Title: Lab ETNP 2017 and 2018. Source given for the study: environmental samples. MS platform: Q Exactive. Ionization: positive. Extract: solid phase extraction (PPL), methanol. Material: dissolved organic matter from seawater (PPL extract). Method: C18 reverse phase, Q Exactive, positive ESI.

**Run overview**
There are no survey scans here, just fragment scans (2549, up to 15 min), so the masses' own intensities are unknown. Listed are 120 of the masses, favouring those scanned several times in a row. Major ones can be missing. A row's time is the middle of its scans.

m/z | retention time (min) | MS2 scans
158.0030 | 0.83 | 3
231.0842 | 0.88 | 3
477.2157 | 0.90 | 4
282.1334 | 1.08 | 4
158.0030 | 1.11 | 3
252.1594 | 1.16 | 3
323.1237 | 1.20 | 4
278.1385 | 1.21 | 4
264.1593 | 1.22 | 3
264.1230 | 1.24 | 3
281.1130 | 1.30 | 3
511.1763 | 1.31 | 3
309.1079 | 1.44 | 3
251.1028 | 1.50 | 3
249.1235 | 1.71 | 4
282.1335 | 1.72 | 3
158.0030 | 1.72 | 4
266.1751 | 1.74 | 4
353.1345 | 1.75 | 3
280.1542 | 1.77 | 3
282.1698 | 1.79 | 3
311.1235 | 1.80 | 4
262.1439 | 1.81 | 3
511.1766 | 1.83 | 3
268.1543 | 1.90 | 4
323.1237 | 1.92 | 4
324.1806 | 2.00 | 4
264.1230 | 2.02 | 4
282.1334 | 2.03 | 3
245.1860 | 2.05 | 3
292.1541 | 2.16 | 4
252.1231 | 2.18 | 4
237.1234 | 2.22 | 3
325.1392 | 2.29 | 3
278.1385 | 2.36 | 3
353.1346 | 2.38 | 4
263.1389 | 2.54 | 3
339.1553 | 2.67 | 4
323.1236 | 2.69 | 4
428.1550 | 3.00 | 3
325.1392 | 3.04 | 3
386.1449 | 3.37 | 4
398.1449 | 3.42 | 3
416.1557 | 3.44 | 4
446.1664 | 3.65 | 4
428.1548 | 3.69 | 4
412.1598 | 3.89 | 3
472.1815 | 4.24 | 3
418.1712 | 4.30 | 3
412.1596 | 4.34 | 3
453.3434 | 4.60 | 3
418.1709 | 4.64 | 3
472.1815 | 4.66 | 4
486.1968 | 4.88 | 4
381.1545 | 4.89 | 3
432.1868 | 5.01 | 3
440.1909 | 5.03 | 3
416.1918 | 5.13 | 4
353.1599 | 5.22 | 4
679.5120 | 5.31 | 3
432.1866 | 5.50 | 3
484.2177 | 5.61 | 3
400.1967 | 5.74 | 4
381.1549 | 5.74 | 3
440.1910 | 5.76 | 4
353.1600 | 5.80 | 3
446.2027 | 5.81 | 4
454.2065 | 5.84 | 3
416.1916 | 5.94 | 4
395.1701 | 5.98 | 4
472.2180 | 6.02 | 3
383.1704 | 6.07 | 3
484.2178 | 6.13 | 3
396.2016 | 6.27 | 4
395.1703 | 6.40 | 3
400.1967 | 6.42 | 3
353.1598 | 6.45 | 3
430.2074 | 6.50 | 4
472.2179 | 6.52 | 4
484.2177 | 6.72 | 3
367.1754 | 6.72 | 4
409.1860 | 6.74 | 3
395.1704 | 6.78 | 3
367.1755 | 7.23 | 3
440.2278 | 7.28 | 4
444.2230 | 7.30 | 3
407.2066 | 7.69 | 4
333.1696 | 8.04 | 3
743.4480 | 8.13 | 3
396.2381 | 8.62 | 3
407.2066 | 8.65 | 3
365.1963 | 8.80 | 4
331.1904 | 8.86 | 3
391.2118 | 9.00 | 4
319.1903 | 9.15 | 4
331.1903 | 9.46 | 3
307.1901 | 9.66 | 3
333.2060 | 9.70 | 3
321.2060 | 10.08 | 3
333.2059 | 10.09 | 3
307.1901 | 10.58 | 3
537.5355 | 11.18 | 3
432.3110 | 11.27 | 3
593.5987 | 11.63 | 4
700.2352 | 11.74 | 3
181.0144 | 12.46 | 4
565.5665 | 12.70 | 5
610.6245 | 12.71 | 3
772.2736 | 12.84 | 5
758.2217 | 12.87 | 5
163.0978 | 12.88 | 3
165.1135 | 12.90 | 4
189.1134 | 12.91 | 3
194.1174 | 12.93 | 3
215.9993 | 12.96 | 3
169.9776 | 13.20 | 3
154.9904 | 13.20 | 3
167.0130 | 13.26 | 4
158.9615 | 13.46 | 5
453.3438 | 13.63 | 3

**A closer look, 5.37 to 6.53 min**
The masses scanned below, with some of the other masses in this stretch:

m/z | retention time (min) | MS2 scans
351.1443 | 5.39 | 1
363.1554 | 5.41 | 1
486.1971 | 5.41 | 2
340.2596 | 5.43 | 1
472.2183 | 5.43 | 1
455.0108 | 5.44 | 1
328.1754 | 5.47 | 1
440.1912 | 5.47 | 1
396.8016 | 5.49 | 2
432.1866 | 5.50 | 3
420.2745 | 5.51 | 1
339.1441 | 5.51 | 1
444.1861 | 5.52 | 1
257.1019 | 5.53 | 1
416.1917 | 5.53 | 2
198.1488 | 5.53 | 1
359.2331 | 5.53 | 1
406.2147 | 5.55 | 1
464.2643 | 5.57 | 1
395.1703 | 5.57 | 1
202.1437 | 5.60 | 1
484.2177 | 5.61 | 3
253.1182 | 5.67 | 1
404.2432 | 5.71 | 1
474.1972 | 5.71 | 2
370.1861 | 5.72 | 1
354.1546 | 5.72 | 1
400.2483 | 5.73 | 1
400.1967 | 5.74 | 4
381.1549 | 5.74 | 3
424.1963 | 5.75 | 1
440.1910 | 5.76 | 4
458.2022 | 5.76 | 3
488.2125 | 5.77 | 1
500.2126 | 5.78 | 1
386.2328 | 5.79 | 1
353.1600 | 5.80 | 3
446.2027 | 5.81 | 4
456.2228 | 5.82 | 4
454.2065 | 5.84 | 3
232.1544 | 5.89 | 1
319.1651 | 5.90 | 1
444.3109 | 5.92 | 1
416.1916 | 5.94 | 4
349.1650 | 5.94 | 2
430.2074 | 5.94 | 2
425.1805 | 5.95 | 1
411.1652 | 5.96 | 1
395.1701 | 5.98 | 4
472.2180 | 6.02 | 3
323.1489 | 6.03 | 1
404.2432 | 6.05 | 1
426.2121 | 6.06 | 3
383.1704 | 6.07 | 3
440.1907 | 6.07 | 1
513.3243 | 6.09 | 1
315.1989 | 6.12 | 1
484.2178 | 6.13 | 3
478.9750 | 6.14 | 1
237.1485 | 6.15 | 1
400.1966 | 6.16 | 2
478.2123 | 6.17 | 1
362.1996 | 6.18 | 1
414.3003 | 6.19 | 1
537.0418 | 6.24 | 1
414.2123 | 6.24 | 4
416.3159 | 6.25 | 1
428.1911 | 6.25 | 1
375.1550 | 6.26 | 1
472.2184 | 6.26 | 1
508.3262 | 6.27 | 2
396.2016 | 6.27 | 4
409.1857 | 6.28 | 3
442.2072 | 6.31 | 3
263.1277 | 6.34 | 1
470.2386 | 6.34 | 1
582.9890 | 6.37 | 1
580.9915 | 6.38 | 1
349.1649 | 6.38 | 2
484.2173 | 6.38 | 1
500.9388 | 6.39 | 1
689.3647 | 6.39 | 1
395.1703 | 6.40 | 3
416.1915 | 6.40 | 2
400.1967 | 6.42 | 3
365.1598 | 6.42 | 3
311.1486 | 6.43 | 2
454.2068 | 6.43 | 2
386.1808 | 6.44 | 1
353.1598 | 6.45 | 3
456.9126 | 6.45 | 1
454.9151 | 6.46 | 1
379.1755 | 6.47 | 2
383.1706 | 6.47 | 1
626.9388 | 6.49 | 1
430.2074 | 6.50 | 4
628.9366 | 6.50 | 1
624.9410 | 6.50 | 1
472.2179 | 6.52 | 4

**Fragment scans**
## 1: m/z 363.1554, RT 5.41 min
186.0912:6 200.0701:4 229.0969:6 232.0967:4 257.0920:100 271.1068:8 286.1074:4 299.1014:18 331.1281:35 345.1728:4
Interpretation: Ion C18H23N2O6+, likely [M+H]+ of C18H22N2O6; structure open.
Assigned peaks: 186.0912 = C12H12NO+; 229.0969 = C13H13N2O2+; 232.0967 = C13H14NO3+; 257.0920 = C14H13N2O3+; 271.1068 = C15H15N2O3+; 286.1074 = C16H16NO4+; 299.1014 = C16H15N2O4+; 331.1281 = C17H19N2O5+

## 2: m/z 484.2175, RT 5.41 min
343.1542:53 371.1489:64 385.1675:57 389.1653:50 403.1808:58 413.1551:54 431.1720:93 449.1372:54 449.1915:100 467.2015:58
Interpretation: Ion C23H34NO10+, likely [M+NH4]+ of C23H30O10; structure open.

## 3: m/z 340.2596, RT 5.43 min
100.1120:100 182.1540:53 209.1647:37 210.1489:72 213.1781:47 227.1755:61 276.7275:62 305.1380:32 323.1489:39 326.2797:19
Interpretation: Best ion formula, uncertain: C18H34N3O3+.
Assigned peaks: 100.1120 = C6H14N+; 182.1540 = C11H20NO+; 209.1647 = C12H21N2O+; 210.1489 = C12H20NO2+; 227.1755 = C12H23N2O2+

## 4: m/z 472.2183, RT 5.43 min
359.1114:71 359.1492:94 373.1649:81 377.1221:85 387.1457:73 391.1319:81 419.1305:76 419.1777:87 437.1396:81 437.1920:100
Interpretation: Ion formula C22H34NO10+; adduct and structure open.
Assigned peaks: 359.1114 = C19H19O7+; 359.1492 = C20H23O6+; 373.1649 = C21H25O6+; 377.1221 = C19H21O8+; 419.1777 = C18H29NO10+•

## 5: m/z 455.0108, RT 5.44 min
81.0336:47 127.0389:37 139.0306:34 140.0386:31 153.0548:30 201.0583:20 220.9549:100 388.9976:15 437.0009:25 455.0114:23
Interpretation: Precursor loses H2O to 437.0009. By mass alone: 153.0548 C8H9O3+, 127.0389 C6H7O3+, 81.0336 C5H5O+. Formula: undetermined. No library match.

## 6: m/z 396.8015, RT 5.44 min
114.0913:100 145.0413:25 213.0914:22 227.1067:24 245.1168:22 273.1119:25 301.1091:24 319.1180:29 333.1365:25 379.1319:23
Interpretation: By mass alone: 114.0913 C6H12NO+. Formula: undetermined. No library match.

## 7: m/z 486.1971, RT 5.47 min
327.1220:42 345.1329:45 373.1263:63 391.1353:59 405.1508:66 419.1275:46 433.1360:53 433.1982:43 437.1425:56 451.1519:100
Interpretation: Ion formula C22H32NO11+; adduct and structure open.
Assigned peaks: 327.1220 = C19H19O5+; 345.1329 = C19H21O6+; 437.1425 = C21H25O10+

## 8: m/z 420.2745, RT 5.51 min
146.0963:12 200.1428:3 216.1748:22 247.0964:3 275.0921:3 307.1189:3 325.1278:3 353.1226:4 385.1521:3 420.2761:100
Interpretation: By mass alone: 146.0963 C10H12N+. Formula candidates: C24H38NO5+ 0.33. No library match.

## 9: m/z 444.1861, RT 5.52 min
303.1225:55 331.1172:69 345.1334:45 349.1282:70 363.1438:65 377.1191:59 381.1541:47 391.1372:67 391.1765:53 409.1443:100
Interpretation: Ion C20H30NO10+, likely [M+NH4]+ of C20H26O10; structure open.
Assigned peaks: 303.1225 = C17H19O5+; 331.1172 = C18H19O6+; 345.1334 = C19H21O6+; 349.1282 = C18H21O7+; 363.1438 = C19H23O7+; 381.1541 = C19H25O8+; 391.1372 = C20H23O8+

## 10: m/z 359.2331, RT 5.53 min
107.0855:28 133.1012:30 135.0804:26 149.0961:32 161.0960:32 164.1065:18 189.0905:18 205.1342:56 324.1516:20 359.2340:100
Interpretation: Ion C21H31N2O3+, likely [M+H]+ of C21H30N2O3; structure open. A better scan would help confirm this.
Assigned peaks: 107.0855 = C8H11+; 135.0804 = C9H11O+; 149.0961 = C10H13O+; 161.0960 = C11H13O+; 164.1065 = C10H14NO+; 189.0905 = C12H13O2+; 205.1342 = C12H17N2O+; 359.2340 = C21H31N2O3+ (precursor)

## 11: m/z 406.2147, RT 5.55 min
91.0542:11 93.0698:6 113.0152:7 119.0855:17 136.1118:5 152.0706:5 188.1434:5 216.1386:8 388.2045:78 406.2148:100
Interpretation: Ion C23H33ClNO3+, likely [M+H]+ of C23H32ClNO3; structure open.
Assigned peaks: 91.0542 = C7H7+; 93.0698 = C7H9+; 113.0152 = C6H6Cl+; 119.0855 = C9H11+; 136.1118 = C9H14N+; 152.0706 = C8H10NO2+; 188.1434 = C13H18N+; 216.1386 = C14H18NO+; 388.2045 = C23H31ClNO2+; 406.2148 = C23H33ClNO3+ (precursor)
Chance of each structure for C23H32ClNO3 [M+H]+: halichlorine, CC1C=CC(O)C=C(Cl)CCOC(=O)C2=CCC3CCCC4(CCCC14)N3C2, p=0.19; other, p=0.81

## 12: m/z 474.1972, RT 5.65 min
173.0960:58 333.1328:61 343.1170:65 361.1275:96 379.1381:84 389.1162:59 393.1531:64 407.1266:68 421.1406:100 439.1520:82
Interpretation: Best ion formula, uncertain: C21H32NO11+.
Assigned peaks: 173.0960 = C12H13O+; 333.1328 = C18H21O6+; 343.1170 = C19H19O6+; 361.1275 = C19H21O7+; 379.1381 = C19H23O8+; 393.1531 = C20H25O8+

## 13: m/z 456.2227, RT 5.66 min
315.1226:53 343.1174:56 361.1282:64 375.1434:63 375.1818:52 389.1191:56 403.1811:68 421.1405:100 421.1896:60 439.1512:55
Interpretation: Ion formula C22H34NO9+; adduct and structure open.
Assigned peaks: 343.1174 = C19H19O6+; 361.1282 = C19H21O7+; 375.1434 = C20H23O7+; 375.1818 = C21H27O6+

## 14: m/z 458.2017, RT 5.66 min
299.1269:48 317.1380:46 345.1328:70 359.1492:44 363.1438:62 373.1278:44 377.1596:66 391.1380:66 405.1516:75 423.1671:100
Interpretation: Ion C21H32NO10+, likely [M+NH4]+ of C21H28O10; structure open.
Assigned peaks: 299.1269 = C18H19O4+; 317.1380 = C18H21O5+; 345.1328 = C19H21O6+; 359.1492 = C20H23O6+; 363.1438 = C19H23O7+; 373.1278 = C20H21O7+; 377.1596 = C20H25O7+; 391.1380 = C20H23O8+

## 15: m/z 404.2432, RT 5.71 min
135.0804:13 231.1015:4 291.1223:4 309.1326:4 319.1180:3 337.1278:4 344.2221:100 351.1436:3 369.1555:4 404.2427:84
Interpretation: Ion C23H34NO5+, likely [M+H]+ of C23H33NO5; structure open.
Assigned peaks: 135.0804 = C9H11O+; 291.1223 = C16H19O5+; 344.2221 = C21H30NO3+; 404.2427 = C23H34NO5+ (precursor)

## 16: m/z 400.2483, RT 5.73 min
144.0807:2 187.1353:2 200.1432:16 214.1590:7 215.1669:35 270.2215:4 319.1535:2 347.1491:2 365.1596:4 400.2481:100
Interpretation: Best ion formula, uncertain: C24H34NO4+.
Assigned peaks: 144.0807 = C10H10N+; 200.1432 = C14H18N+; 214.1590 = C15H20N+; 215.1669 = C15H21N+•; 270.2215 = C19H28N+; 400.2481 = C24H34NO4+ (precursor)

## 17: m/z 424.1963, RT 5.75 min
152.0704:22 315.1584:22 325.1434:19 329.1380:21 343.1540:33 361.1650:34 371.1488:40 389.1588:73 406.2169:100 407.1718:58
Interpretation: Ion formula C21H30NO8+; adduct and structure open.
Assigned peaks: 152.0704 = C8H10NO2+; 315.1584 = C19H23O4+; 325.1434 = C20H21O4+; 329.1380 = C19H21O5+; 343.1540 = C20H23O5+; 361.1650 = C20H25O6+; 371.1488 = C21H23O6+; 389.1588 = C21H25O7+; 407.1718 = C21H27O8+

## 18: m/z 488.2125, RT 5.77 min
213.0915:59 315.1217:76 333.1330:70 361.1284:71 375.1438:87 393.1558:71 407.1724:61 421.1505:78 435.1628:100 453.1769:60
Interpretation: Ion formula C22H34NO11+; adduct and structure open.
Assigned peaks: 213.0915 = C14H13O2+; 361.1284 = C19H21O7+; 375.1438 = C20H23O7+; 393.1558 = C20H25O8+; 421.1505 = C21H25O9+; 453.1769 = C22H29O10+

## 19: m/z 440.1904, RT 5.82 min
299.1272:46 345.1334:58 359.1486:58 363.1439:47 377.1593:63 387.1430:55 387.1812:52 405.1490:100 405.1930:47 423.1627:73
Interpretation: Ion C21H30NO9+, likely [M+NH4]+ of C21H26O9; structure open.
Assigned peaks: 299.1272 = C18H19O4+; 345.1334 = C19H21O6+; 359.1486 = C20H23O6+; 363.1439 = C19H23O7+; 377.1593 = C20H25O7+; 387.1430 = C21H23O7+

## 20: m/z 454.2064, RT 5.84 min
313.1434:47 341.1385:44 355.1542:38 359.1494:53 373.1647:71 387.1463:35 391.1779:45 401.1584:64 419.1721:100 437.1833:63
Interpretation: Ion C22H32NO9+, likely [M+NH4]+ of C22H28O9; structure open.
Assigned peaks: 313.1434 = C19H21O4+; 341.1385 = C20H21O5+; 355.1542 = C21H23O5+; 359.1494 = C20H23O6+; 373.1647 = C21H25O6+; 401.1584 = C22H25O7+

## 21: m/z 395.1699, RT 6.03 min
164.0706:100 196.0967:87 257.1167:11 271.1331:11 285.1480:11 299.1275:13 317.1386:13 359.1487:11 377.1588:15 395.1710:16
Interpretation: Ion C20H27O8+, likely [M+H]+ of C20H26O8; structure open. Much of the strong signal is not assigned to this ion.

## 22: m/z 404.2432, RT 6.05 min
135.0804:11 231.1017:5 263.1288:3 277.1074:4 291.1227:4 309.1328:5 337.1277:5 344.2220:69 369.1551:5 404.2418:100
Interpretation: Ion C23H34NO5+, likely [M+H]+ of C23H33NO5; structure open.
Assigned peaks: 135.0804 = C9H11O+; 231.1017 = C14H15O3+; 263.1288 = C15H19O4+; 277.1074 = C15H17O5+; 291.1227 = C16H19O5+; 344.2220 = C21H30NO3+; 404.2418 = C23H34NO5+ (precursor)

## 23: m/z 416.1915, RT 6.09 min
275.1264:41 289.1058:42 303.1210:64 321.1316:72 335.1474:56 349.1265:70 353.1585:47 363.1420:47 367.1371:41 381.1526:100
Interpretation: Ion formula C19H30NO9+; adduct and structure open. A better scan would help confirm this.

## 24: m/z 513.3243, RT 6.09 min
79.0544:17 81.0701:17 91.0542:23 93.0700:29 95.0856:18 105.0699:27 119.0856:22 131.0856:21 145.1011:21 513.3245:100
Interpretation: Formula candidates: C28H49O6S+ 0.84. If right, neutral C28H48O6S, [M+H]+. Under C28H49O6S+: fragment formulas: 145.1011 C11H13+, 131.0856 C10H11+, 119.0856 C9H11+, 105.0699 C8H9+, 95.0856 C7H11+, 93.0700 C7H9+, 91.0542 C7H7+, 81.0701 C6H9+, 79.0544 C6H7+. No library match.

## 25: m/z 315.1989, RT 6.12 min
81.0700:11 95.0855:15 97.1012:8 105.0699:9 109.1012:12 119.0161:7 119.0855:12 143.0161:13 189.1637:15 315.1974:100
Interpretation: By mass alone: 109.1012 C8H13+, 105.0699 C8H9+, 97.1012 C7H13+, 95.0855 C7H11+, 81.0700 C6H9+. Formula candidates: C17H31O3S+ 0.36. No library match.

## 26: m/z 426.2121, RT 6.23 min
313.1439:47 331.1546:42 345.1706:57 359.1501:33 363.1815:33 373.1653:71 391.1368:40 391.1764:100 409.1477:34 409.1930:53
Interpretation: Ion C21H32NO8+, likely [M+NH4]+ of C21H28O8; structure open.
Assigned peaks: 313.1439 = C19H21O4+; 331.1546 = C19H23O5+; 345.1706 = C20H25O5+; 359.1501 = C20H23O6+; 363.1815 = C20H27O6+; 373.1653 = C21H25O6+; 391.1764 = C21H27O7+

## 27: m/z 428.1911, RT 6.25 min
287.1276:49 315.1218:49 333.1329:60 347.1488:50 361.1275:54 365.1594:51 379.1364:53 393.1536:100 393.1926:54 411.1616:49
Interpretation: Ion C20H30NO9+, likely [M+NH4]+ of C20H26O9; structure open.
Assigned peaks: 287.1276 = C17H19O4+; 315.1218 = C18H19O5+; 333.1329 = C18H21O6+; 347.1488 = C19H23O6+; 361.1275 = C19H21O7+; 365.1594 = C19H25O7+; 393.1536 = C20H25O8+

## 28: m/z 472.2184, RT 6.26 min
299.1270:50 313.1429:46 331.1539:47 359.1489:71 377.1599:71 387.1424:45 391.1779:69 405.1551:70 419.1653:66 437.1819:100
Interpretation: Ion formula C22H34NO10+; adduct and structure open.
Assigned peaks: 313.1429 = C19H21O4+; 331.1539 = C19H23O5+; 359.1489 = C20H23O6+; 377.1599 = C20H25O7+; 387.1424 = C21H23O7+; 405.1551 = C21H25O8+; 437.1819 = C22H29O9+

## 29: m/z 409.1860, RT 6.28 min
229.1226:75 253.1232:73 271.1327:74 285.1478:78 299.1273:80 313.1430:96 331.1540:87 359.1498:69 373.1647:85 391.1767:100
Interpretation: Ion C21H29O8+, likely [M+H]+ of C21H28O8; structure open.
Assigned peaks: 229.1226 = C15H17O2+; 271.1327 = C17H19O3+; 285.1478 = C18H21O3+; 299.1273 = C18H19O4+; 313.1430 = C19H21O4+; 331.1540 = C19H23O5+; 359.1498 = C20H23O6+; 373.1647 = C21H25O6+; 391.1767 = C21H27O7+

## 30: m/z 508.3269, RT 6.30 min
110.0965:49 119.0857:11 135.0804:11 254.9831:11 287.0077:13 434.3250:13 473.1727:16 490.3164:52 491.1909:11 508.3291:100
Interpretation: Ion formula C28H46NO7+; adduct and structure open.
Assigned peaks: 110.0965 = C7H12N+; 119.0857 = C9H11+; 135.0804 = C9H11O+; 434.3250 = C26H44NO4+; 490.3164 = C28H44NO6+; 508.3291 = C28H46NO7+ (precursor)

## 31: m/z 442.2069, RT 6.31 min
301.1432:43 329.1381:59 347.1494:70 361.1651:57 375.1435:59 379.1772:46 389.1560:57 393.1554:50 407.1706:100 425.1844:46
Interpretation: Ion formula C21H32NO9+; adduct and structure open.
Assigned peaks: 301.1432 = C18H21O4+; 329.1381 = C19H21O5+; 347.1494 = C19H23O6+; 361.1651 = C20H25O6+; 375.1435 = C20H23O7+; 393.1554 = C20H25O8+; 407.1706 = C21H27O8+

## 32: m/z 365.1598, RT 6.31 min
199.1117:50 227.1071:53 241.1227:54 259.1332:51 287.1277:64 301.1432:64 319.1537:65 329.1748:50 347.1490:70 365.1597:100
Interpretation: Ion formula C19H25O7+; adduct and structure open.
Assigned peaks: 199.1117 = C14H15O+; 227.1071 = C15H15O2+; 241.1227 = C16H17O2+; 259.1332 = C16H19O3+; 287.1277 = C17H19O4+; 301.1432 = C18H21O4+; 319.1537 = C18H23O5+; 347.1490 = C19H23O6+; 365.1597 = C19H25O7+ (precursor)

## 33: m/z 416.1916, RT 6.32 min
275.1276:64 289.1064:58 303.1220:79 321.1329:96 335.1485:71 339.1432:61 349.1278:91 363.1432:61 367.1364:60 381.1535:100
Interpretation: Ion C19H30NO9+, likely [M+NH4]+ of C19H26O9; structure open.
Assigned peaks: 275.1276 = C16H19O4+; 289.1064 = C16H17O5+; 303.1220 = C17H19O5+; 321.1329 = C17H21O6+; 335.1485 = C18H23O6+; 339.1432 = C17H23O7+; 349.1278 = C18H21O7+; 363.1432 = C19H23O7+; 381.1535 = C19H25O8+

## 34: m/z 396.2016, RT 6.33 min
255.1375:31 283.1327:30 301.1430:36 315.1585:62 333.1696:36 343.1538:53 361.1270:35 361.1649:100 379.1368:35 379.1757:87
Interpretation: Ion C20H30NO7+, likely [M+NH4]+ of C20H26O7; structure open.
Assigned peaks: 255.1375 = C17H19O2+; 283.1327 = C18H19O3+; 301.1430 = C18H21O4+; 315.1585 = C19H23O4+; 333.1696 = C19H25O5+; 343.1538 = C20H23O5+; 361.1649 = C20H25O6+; 379.1757 = C20H27O7+

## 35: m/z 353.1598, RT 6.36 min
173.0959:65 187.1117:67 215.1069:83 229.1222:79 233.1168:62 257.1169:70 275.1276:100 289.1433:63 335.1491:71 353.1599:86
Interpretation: Ion formula C18H25O7+; adduct and structure open.
Assigned peaks: 173.0959 = C12H13O+; 187.1117 = C13H15O+; 215.1069 = C14H15O2+; 229.1222 = C15H17O2+; 233.1168 = C14H17O3+; 257.1169 = C16H17O3+; 275.1276 = C16H19O4+; 289.1433 = C17H21O4+; 335.1491 = C18H23O6+; 353.1599 = C18H25O7+ (precursor)

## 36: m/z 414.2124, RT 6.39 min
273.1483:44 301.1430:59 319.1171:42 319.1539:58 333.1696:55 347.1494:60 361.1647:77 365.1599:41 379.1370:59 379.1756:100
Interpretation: Ion C20H32NO8+, likely [M+NH4]+ of C20H28O8; structure open.
Assigned peaks: 273.1483 = C17H21O3+; 301.1430 = C18H21O4+; 319.1171 = C17H19O6+; 319.1539 = C18H23O5+; 333.1696 = C19H25O5+; 347.1494 = C19H23O6+; 361.1647 = C20H25O6+; 365.1599 = C19H25O7+; 379.1756 = C20H27O7+

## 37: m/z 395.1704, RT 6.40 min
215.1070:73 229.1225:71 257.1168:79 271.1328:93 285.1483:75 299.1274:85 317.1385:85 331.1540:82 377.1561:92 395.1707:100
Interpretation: Ion C20H27O8+, likely [M+H]+ of C20H26O8; structure open.
Assigned peaks: 215.1070 = C14H15O2+; 229.1225 = C15H17O2+; 257.1168 = C16H17O3+; 271.1328 = C17H19O3+; 285.1483 = C18H21O3+; 299.1274 = C18H19O4+; 317.1385 = C18H21O5+; 331.1540 = C19H23O5+; 395.1707 = C20H27O8+ (precursor)

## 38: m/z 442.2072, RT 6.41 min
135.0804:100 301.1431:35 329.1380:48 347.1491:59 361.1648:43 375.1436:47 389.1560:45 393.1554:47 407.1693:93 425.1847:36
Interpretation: Ion formula C21H32NO9+; adduct and structure open.
Assigned peaks: 135.0804 = C9H11O+; 301.1431 = C18H21O4+; 329.1380 = C19H21O5+; 347.1491 = C19H23O6+; 361.1648 = C20H25O6+; 375.1436 = C20H23O7+; 393.1554 = C20H25O8+; 407.1693 = C21H27O8+

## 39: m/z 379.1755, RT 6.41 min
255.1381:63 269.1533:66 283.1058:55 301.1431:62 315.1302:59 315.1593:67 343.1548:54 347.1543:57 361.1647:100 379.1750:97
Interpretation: Ion C20H27O7+, likely [M+H]+ of C20H26O7; structure open.
Assigned peaks: 255.1381 = C17H19O2+; 269.1533 = C18H21O2+; 301.1431 = C18H21O4+; 315.1593 = C19H23O4+; 343.1548 = C20H23O5+; 361.1647 = C20H25O6+; 379.1750 = C20H27O7+ (precursor)

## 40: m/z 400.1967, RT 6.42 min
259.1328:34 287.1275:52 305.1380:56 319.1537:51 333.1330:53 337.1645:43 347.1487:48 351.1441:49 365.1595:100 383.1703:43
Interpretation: Ion C19H30NO8+, likely [M+NH4]+ of C19H26O8; structure open.
Assigned peaks: 259.1328 = C16H19O3+; 287.1275 = C17H19O4+; 305.1380 = C17H21O5+; 319.1537 = C18H23O5+; 333.1330 = C18H21O6+; 337.1645 = C18H25O6+; 347.1487 = C19H23O6+; 351.1441 = C18H23O7+; 365.1595 = C19H25O7+; 383.1703 = C19H27O8+

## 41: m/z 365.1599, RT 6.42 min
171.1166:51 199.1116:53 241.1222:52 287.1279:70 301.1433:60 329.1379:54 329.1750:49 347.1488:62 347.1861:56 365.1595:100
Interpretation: Ion formula C19H25O7+; adduct and structure open.
Assigned peaks: 171.1166 = C13H15+; 199.1116 = C14H15O+; 241.1222 = C16H17O2+; 287.1279 = C17H19O4+; 301.1433 = C18H21O4+; 329.1379 = C19H21O5+; 347.1488 = C19H23O6+; 365.1595 = C19H25O7+ (precursor)

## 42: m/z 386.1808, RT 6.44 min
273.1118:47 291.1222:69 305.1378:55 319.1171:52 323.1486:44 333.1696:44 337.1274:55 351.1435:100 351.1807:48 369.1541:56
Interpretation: Ion C18H28NO8+, likely [M+NH4]+ of C18H24O8; structure open.
Assigned peaks: 273.1118 = C16H17O4+; 291.1222 = C16H19O5+; 305.1378 = C17H21O5+; 319.1171 = C17H19O6+; 323.1486 = C17H23O6+; 337.1274 = C17H21O7+; 351.1435 = C18H23O7+; 369.1541 = C18H25O8+

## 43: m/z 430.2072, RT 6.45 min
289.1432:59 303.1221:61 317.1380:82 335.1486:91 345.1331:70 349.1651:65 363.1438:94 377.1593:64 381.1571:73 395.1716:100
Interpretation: Ion formula C20H32NO9+; adduct and structure open.
Assigned peaks: 289.1432 = C17H21O4+; 303.1221 = C17H19O5+; 317.1380 = C18H21O5+; 335.1486 = C18H23O6+; 345.1331 = C19H21O6+; 349.1651 = C19H25O6+; 363.1438 = C19H23O7+; 377.1593 = C20H25O7+; 395.1716 = C20H27O8+

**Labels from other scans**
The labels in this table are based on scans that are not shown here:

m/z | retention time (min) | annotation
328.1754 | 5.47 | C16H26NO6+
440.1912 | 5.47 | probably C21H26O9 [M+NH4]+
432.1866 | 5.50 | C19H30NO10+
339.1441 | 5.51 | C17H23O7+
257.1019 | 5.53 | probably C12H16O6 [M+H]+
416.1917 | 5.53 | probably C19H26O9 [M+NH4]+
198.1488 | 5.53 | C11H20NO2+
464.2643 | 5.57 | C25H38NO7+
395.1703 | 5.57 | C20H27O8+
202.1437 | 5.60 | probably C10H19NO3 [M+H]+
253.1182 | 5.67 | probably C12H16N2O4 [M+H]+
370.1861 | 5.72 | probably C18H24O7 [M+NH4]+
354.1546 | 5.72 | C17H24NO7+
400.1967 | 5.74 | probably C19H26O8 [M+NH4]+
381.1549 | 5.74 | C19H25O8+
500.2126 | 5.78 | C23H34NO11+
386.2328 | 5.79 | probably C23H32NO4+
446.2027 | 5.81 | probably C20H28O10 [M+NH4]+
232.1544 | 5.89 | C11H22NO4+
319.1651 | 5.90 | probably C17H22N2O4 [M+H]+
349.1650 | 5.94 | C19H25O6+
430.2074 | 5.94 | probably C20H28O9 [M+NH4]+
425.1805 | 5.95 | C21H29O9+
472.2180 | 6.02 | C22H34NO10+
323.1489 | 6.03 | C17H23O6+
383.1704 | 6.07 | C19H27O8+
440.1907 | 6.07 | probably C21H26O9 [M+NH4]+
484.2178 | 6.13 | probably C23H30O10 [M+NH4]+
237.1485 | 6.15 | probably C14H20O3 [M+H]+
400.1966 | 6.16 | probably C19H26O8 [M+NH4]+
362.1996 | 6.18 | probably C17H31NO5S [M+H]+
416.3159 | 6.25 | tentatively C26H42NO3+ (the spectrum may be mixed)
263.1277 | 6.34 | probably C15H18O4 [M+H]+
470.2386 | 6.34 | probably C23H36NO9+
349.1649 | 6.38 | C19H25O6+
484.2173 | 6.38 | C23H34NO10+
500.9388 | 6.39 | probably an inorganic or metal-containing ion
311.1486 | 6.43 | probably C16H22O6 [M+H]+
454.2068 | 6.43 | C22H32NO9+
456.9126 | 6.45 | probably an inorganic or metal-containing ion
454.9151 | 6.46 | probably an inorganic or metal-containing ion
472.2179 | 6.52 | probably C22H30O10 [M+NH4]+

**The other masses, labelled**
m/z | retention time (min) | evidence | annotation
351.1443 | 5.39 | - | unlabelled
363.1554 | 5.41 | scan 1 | probably C18H22N2O6 [M+H]+
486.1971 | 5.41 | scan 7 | C22H32NO11+
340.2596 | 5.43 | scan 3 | tentatively C18H34N3O3+
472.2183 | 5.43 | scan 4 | C22H34NO10+
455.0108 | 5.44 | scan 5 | unlabelled
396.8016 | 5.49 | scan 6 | unlabelled
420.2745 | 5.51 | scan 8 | unlabelled
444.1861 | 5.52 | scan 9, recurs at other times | probably C20H26O10 [M+NH4]+ (perhaps background, or a peak's tail)
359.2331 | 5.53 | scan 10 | probably C21H30N2O3 [M+H]+
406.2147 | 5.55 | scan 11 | probably C23H32ClNO3 [M+H]+
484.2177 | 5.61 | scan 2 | probably C23H30O10 [M+NH4]+
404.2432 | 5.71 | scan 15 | probably C23H33NO5 [M+H]+
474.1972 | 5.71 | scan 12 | tentatively C21H32NO11+
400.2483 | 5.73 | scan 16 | tentatively C24H34NO4+
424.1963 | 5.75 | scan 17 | C21H30NO8+
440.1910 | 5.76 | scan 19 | probably C21H26O9 [M+NH4]+
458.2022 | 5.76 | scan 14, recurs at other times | probably C21H28O10 [M+NH4]+ (perhaps background, or a peak's tail)
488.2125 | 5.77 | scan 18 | C22H34NO11+
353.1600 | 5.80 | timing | probably [M+H]+ of the molecule that gives 370.1861 (C18H24O7)
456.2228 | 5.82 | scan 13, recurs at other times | C22H34NO9+ (perhaps background, or a peak's tail)
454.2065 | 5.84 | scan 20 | probably C22H28O9 [M+NH4]+
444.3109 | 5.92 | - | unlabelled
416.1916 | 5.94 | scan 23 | probably C19H30NO9+
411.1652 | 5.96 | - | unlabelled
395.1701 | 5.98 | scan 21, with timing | probably [M+H-H2O]+ of the molecule that gives 430.2074 (C20H28O9)
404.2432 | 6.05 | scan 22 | probably C23H33NO5 [M+H]+
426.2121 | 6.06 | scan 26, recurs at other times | probably C21H28O8 [M+NH4]+ (perhaps background, or a peak's tail)
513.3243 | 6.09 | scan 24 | unlabelled
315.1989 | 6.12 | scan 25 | unlabelled
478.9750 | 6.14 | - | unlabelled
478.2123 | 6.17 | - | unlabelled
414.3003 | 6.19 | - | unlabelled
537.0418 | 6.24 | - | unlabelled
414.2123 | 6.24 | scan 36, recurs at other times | probably C20H28O8 [M+NH4]+ (perhaps background, or a peak's tail)
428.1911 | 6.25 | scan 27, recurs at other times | probably C20H26O9 [M+NH4]+ (perhaps background, or a peak's tail)
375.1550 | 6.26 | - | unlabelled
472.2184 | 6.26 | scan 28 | C22H34NO10+
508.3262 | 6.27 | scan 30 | C28H46NO7+
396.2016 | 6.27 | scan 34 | probably C20H26O7 [M+NH4]+
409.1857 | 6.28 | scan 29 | probably C21H28O8 [M+H]+
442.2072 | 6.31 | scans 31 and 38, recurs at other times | C21H32NO9+ (perhaps background, or a peak's tail)
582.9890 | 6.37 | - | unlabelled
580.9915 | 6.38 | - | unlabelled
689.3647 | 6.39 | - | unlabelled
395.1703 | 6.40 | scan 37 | probably C20H26O8 [M+H]+
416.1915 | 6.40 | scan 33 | probably C19H26O9 [M+NH4]+
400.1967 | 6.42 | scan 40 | probably C19H26O8 [M+NH4]+
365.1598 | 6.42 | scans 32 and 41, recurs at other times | C19H25O7+ (perhaps background, or a peak's tail)
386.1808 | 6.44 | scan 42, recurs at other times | probably C18H24O8 [M+NH4]+ (perhaps background, or a peak's tail)
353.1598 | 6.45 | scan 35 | C18H25O7+
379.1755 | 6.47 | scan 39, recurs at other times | probably C20H26O7 [M+H]+ (perhaps background, or a peak's tail)
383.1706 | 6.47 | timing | probably [M+H]+ of the molecule that gives 400.1967 (C19H26O8)
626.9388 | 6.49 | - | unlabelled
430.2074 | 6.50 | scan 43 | C20H32NO9+
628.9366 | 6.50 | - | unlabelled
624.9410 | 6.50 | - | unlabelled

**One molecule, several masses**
- At 5.72 min, 2 masses probably come from one molecule, C18H24O7: 370.1861 [M+NH4]+ and 353.1600 [M+H]+.
- At 5.94 min, 2 masses probably come from one molecule, C20H28O9: 430.2074 [M+NH4]+ and 395.1701 [M+H-H2O]+.
- At 6.42 min, 2 masses probably come from one molecule, C19H26O8: 400.1967 [M+NH4]+ and 383.1706 [M+H]+.